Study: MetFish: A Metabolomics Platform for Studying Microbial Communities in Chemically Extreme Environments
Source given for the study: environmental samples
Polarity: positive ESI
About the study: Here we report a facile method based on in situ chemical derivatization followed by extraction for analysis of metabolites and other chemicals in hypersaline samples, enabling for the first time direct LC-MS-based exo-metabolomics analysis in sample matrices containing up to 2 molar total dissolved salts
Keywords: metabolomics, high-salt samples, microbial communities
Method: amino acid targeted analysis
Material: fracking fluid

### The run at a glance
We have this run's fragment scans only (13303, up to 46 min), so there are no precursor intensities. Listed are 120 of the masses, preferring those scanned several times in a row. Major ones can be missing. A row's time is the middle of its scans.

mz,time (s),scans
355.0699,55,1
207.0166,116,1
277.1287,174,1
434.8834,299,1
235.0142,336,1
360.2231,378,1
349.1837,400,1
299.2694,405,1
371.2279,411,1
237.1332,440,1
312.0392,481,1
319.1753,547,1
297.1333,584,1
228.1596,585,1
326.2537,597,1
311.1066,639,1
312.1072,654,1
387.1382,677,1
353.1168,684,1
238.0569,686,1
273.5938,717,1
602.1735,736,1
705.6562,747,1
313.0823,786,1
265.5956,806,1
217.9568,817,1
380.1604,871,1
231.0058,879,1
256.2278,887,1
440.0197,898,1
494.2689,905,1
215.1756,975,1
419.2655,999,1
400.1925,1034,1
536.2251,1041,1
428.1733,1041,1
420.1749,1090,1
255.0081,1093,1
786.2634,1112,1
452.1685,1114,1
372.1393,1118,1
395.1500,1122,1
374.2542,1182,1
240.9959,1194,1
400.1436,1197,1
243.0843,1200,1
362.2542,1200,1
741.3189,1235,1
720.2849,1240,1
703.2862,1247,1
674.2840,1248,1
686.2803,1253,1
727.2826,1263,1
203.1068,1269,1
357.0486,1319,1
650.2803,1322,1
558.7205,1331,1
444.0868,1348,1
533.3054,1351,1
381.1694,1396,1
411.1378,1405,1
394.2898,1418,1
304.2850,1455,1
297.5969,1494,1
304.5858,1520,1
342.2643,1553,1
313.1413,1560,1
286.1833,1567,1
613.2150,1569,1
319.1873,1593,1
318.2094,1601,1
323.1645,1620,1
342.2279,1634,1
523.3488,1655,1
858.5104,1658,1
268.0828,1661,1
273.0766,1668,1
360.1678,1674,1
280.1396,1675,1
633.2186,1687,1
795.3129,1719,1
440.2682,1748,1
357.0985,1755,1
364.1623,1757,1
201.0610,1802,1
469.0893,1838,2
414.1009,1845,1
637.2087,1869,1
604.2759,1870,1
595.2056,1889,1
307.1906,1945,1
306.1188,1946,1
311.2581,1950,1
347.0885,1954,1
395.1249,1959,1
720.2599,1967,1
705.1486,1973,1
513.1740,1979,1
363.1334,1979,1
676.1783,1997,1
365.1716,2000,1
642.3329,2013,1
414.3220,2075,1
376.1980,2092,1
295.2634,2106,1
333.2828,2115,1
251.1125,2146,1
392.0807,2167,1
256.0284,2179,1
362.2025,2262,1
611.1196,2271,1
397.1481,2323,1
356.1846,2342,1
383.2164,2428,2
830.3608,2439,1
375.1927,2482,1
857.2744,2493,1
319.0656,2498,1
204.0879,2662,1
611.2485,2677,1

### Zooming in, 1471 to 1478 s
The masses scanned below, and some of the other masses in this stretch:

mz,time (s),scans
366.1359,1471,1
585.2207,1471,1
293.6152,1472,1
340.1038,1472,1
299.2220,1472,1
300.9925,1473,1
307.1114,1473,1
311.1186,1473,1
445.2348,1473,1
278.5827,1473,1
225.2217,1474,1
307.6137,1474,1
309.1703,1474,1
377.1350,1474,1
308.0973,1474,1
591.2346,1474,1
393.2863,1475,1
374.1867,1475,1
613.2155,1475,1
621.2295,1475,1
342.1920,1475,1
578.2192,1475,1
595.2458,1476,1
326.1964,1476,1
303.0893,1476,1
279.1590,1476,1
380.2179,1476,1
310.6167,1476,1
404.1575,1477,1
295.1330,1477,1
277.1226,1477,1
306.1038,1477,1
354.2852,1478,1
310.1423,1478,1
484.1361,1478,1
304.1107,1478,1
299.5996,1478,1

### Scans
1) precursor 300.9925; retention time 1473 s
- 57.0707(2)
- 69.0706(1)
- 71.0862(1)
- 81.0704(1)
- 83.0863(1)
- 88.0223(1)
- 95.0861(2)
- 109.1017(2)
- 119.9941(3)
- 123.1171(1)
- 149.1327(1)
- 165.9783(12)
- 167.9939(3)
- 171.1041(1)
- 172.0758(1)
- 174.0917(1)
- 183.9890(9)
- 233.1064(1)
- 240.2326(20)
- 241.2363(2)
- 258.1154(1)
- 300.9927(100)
Fragments with one fitting formula: 95.0861 C7H11+, 83.0863 C6H11+, 71.0862 C5H11+, 69.0706 C5H9+, 57.0707 C4H9+.

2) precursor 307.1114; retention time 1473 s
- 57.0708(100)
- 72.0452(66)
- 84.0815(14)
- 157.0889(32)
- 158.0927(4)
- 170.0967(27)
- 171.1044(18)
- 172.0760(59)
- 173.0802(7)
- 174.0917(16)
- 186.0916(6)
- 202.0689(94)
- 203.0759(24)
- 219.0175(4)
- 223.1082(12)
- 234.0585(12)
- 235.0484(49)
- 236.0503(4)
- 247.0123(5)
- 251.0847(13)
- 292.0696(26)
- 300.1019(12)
Formula candidates: C15H19N2O3S+, score 0.62. If right, neutral C15H18N2O3S, [M+H]+. If C15H19N2O3S+: assigned ions: 223.1082 C11H15N2O3+, 202.0689 C12H12NS+, 186.0916 C12H12NO+, 172.0760 C11H10NO+, 84.0815 C5H10N+, 72.0452 C3H6NO+, 57.0708 C4H9+.

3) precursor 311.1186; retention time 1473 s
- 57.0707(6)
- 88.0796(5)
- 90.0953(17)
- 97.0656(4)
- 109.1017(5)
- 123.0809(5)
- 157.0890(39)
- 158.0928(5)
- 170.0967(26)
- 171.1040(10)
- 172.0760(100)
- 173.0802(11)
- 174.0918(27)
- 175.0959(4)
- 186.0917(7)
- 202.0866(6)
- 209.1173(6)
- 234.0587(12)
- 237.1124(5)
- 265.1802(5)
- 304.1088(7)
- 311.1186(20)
Fragments with one fitting formula: 57.0707 C4H9+. Formula candidates: C21H15N2O+, score 0.57. If right, neutral C21H14N2O, [M+H]+.

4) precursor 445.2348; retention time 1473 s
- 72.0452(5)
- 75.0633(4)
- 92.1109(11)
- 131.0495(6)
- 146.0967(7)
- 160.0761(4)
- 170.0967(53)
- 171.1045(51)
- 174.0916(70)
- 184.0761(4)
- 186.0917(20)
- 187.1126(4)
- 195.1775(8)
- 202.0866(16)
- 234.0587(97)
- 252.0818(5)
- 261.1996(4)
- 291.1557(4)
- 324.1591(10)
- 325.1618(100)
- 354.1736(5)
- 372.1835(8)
Fragments with one fitting formula: 146.0967 C10H12N+.

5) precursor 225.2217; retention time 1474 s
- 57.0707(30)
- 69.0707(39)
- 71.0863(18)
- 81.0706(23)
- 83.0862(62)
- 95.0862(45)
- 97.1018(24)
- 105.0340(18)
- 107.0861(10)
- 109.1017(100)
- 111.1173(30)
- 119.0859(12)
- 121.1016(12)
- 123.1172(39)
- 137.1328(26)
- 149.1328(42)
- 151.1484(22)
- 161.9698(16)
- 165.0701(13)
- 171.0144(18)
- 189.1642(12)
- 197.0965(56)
Likely formula C15H28O ([M+H]+, ion C15H29O+). (p = 0.99).
Peak formulas, by exact mass:
- 57.0707: C4H9+ loss of C11H20O
- 69.0707: C5H9+ loss of C10H20O
- 71.0863: C5H11+ loss of C10H18O
- 81.0706: C6H9+ loss of C9H20O
- 83.0862: C6H11+ loss of C9H18O
- 95.0862: C7H11+ loss of C8H18O
- 97.1018: C7H13+ loss of C8H16O
- 107.0861: C8H11+
- 109.1017: C8H13+ loss of C7H16O
- 111.1173: C8H15+ loss of C7H14O
- 121.1016: C9H13+
- 123.1172: C9H15+ loss of C6H14O
- 137.1328: C10H17+ loss of C5H12O
- 151.1484: C11H19+ loss of C4H10O

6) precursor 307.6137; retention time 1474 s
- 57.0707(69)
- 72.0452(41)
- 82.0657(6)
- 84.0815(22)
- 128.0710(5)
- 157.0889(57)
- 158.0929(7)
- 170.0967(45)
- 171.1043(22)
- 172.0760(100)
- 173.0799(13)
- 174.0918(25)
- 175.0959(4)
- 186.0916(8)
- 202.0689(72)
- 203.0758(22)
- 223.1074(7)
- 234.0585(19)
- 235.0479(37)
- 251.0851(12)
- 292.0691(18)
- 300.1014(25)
Fragments with one fitting formula: 84.0815 C5H10N+, 82.0657 C5H8N+, 72.0452 C3H6NO+, 57.0707 C4H9+.

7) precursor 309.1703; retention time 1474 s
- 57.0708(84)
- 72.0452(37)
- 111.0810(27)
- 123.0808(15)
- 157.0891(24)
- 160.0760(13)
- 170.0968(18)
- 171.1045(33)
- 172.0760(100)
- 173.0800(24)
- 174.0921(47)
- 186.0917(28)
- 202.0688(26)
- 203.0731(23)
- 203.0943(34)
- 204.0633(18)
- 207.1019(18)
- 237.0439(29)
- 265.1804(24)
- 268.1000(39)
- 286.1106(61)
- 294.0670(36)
Tentative composition C17H25O5+. This spectrum alone may not be enough to confirm it. Some main peaks are unassigned, so the spectrum may be mixed.

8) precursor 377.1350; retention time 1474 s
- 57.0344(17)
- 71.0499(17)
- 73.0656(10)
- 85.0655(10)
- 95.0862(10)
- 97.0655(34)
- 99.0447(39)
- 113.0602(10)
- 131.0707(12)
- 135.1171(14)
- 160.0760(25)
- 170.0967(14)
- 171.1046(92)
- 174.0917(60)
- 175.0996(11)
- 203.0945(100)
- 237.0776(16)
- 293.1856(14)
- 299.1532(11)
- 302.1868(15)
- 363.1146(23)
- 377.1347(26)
Formula candidates: C18H21N2O7+, score 0.61. If right, neutral C18H20N2O7, [M+H]+. If C18H21N2O7+: fragments: 237.0776 C12H13O5+, 160.0760 C10H10NO+, 135.1171 C10H15+, 131.0707 C6H11O3+, 113.0602 C6H9O2+, 99.0447 C5H7O2+, 97.0655 C6H9O+, 95.0862 C7H11+, 85.0655 C5H9O+, 73.0656 C4H9O+, 71.0499 C4H7O+, 57.0344 C3H5O+.

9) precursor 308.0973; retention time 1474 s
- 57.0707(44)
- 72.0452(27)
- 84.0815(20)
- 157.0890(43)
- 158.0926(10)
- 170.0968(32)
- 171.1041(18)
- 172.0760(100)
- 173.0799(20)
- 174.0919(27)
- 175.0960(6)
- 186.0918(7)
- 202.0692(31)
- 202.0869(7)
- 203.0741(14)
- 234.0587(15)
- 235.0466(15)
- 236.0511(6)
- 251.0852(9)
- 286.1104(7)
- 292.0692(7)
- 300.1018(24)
Fragments with one fitting formula: 84.0815 C5H10N+, 72.0452 C3H6NO+, 57.0707 C4H9+.

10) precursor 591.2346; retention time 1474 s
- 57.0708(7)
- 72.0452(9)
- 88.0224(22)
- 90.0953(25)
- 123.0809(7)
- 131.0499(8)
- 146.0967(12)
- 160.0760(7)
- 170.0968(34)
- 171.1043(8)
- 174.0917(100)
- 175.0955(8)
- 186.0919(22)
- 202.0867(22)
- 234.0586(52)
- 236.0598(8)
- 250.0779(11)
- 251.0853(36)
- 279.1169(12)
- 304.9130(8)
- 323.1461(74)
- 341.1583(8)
Fragments with one fitting formula: 146.0967 C10H12N+, 123.0809 C8H11O+, 72.0452 C3H6NO+, 57.0708 C4H9+.

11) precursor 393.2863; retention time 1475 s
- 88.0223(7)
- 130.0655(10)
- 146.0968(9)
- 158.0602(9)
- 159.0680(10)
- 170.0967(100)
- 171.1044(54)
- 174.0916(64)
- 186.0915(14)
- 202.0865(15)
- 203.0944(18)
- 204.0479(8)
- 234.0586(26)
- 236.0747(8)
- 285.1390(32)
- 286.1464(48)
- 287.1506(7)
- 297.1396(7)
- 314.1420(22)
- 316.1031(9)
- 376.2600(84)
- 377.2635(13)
Formula only (level 4): C21H36N4O3, [M+H]+.
Peak formulas, by exact mass:
- 130.0655: C9H8N+
- 146.0968: C10H12N+
- 158.0602: C10H8NO+
- 159.0680: C8H7N4+
- 186.0915: C12H12NO+
- 202.0865: C12H12NO2+
- 203.0944: C10H11N4O+
- 376.2600: C21H34N3O3+ loss of NH3

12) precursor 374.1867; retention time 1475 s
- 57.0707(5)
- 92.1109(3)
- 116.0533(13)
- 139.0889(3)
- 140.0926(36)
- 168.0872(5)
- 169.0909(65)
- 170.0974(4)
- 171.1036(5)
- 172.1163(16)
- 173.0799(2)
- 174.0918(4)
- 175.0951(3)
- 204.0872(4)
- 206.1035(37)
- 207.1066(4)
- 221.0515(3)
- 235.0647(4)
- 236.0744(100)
Tentative composition C23H24N3O2+. Some main peaks are unassigned, so the spectrum may be mixed.

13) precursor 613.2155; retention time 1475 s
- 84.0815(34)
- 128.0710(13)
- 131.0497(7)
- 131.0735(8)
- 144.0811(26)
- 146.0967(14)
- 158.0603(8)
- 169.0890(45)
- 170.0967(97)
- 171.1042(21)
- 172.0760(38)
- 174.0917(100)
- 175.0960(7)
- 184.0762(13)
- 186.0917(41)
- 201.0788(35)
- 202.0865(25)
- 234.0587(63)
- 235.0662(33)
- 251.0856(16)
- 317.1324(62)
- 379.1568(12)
[M+H]+ of C30H36N4O6S2; best candidate, uncertain: CN(C)c1cccc2c(S(=O)(=O)NCCCCC(NS(=O)(=O)c3cccc4c(N(C)C)cccc34)C(=O)O)cccc12. (p = 0.56).
Structure candidates for C30H36N4O6S2 [M+H]+, most likely first:
- CN(C)c1cccc2c(S(=O)(=O)NCCCCC(NS(=O)(=O)c3cccc4c(N(C)C)cccc34)C(=O)O)cccc12 (0.56)
- something else (0.44)
Peak formulas, by exact mass:
- 84.0815: C5H10N+
- 128.0710: C6H10NO2+
- 131.0497: C9H7O+
- 144.0811: C10H10N+
- 146.0967: C10H12N+
- 158.0603: C10H8NO+
- 169.0890: C12H11N+•
- 172.0760: C11H10NO+
- 186.0917: C12H12NO+
- 201.0788: C10H9N4O+
- 202.0865: C12H12NO2+
- 234.0587: C12H12NO2S+
- 235.0662: C10H11N4OS+
- 251.0856: C12H15N2O2S+

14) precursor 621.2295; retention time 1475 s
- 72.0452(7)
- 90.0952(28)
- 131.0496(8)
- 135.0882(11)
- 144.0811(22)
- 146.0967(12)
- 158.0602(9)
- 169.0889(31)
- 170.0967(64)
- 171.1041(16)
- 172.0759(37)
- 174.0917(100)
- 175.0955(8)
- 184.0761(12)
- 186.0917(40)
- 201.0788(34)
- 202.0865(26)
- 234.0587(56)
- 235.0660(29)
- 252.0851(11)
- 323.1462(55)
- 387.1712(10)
Fragments with one fitting formula: 146.0967 C10H12N+, 144.0811 C10H10N+, 72.0452 C3H6NO+.

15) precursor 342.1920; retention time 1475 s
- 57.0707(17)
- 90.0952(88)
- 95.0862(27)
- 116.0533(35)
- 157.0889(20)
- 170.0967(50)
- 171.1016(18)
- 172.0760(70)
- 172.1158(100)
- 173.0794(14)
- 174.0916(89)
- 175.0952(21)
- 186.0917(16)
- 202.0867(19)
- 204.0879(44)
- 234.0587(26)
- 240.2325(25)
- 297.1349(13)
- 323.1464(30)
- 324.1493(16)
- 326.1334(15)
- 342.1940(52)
Neutral losses: C2H7N to 297.1349. Fragments with one fitting formula: 95.0862 C7H11+, 57.0707 C4H9+.

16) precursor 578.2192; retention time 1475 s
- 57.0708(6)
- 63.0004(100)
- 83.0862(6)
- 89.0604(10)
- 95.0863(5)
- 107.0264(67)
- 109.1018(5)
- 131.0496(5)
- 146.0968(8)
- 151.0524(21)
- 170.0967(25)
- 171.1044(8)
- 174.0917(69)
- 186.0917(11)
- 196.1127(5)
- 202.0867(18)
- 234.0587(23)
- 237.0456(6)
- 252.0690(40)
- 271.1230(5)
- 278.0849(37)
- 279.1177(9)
Fragments with one fitting formula: 146.0968 C10H12N+, 95.0863 C7H11+, 89.0604 C4H9O2+, 83.0862 C6H11+, 57.0708 C4H9+.

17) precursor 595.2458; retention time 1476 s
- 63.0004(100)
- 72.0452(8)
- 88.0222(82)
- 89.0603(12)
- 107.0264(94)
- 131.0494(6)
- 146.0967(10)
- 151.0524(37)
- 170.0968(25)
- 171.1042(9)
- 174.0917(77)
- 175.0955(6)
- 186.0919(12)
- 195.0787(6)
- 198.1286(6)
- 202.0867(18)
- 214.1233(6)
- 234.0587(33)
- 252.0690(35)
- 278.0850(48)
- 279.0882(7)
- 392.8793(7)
Fragments with one fitting formula: 146.0967 C10H12N+, 89.0603 C4H9O2+, 72.0452 C3H6NO+.

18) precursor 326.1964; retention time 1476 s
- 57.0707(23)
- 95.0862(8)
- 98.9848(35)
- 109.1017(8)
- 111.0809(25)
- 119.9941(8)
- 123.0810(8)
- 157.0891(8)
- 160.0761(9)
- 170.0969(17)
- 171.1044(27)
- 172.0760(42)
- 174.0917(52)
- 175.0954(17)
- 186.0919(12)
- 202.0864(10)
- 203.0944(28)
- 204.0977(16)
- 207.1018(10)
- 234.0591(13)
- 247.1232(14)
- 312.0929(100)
Fragments with one fitting formula: 123.0810 C8H11O+, 111.0809 C7H11O+, 109.1017 C8H13+, 95.0862 C7H11+, 57.0707 C4H9+.

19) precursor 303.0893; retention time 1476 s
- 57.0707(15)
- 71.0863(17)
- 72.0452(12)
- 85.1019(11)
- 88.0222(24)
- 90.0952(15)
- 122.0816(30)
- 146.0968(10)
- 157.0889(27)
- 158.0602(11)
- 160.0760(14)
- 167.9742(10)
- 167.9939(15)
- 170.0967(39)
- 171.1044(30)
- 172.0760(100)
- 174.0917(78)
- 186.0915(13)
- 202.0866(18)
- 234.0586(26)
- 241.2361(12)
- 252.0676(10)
Fragments with one fitting formula: 146.0968 C10H12N+, 85.1019 C6H13+, 72.0452 C3H6NO+, 71.0863 C5H11+, 57.0707 C4H9+. Formula candidates: C16H16ClN2O2+, score 0.23.

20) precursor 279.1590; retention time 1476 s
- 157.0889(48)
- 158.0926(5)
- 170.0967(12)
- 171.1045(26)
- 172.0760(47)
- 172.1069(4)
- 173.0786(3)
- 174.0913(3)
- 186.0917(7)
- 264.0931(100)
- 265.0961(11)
Likely formula C16H22O4 ([M+H]+, ion C16H23O4+).

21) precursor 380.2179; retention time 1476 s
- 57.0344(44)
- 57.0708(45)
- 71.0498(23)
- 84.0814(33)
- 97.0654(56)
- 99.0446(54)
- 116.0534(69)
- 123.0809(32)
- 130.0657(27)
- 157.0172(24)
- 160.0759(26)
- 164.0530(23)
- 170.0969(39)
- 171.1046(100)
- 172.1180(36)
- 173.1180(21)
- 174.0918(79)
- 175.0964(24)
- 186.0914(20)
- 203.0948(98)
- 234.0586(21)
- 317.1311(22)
Fragments with one fitting formula: 173.1180 C9H17O3+, 130.0657 C9H8N+, 123.0809 C8H11O+, 99.0446 C5H7O2+, 97.0654 C6H9O+, 84.0814 C5H10N+, 71.0498 C4H7O+, 57.0708 C4H9+, 57.0344 C3H5O+. Formula candidates: C19H30N3O5+, score 0.18.

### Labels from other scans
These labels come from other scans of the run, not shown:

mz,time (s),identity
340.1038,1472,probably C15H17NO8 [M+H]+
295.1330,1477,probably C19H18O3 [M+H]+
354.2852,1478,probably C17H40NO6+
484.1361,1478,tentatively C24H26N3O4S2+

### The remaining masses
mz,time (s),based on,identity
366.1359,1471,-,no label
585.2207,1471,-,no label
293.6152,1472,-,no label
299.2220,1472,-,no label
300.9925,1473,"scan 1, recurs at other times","no label (perhaps background, or a peak's tail)"
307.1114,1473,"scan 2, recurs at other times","no label (perhaps background, or a peak's tail)"
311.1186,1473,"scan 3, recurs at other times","no label (perhaps background, or a peak's tail)"
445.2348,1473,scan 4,no label
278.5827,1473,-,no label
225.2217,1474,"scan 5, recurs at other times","probably C15H28O [M+H]+ (perhaps background, or a peak's tail)"
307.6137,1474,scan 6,no label
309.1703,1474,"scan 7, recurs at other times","tentatively C17H25O5+ (the spectrum may be mixed) (perhaps background, or a peak's tail)"
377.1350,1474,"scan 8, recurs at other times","no label (perhaps background, or a peak's tail)"
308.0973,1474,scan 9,no label
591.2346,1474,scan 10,no label
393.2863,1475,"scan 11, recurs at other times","probably C21H36N4O3 [M+H]+ (perhaps background, or a peak's tail)"
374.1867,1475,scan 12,tentatively C23H24N3O2+ (the spectrum may be mixed)
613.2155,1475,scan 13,"tentatively CN(C)c1cccc2c(S(=O)(=O)NCCCCC(NS(=O)(=O)c3cccc4c(N(C)C)cccc34)C(=O)O)cccc12, C30H36N4O6S2 [M+H]+"
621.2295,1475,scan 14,no label
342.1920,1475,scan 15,no label
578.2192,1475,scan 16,no label
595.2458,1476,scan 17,no label
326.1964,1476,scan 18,no label
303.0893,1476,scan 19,no label
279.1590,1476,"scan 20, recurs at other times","probably C16H22O4 [M+H]+ (perhaps background, or a peak's tail)"
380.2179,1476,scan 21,no label
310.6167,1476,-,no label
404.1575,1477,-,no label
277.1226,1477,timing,probably [M+H-H2O]+ of the molecule that gives 295.1330 (C19H18O3)
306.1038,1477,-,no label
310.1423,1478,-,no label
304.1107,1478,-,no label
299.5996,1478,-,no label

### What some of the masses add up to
- At 1477 s, 2 masses probably come from one molecule, C19H18O3: 295.1330 [M+H]+ and 277.1226 [M+H-H2O]+.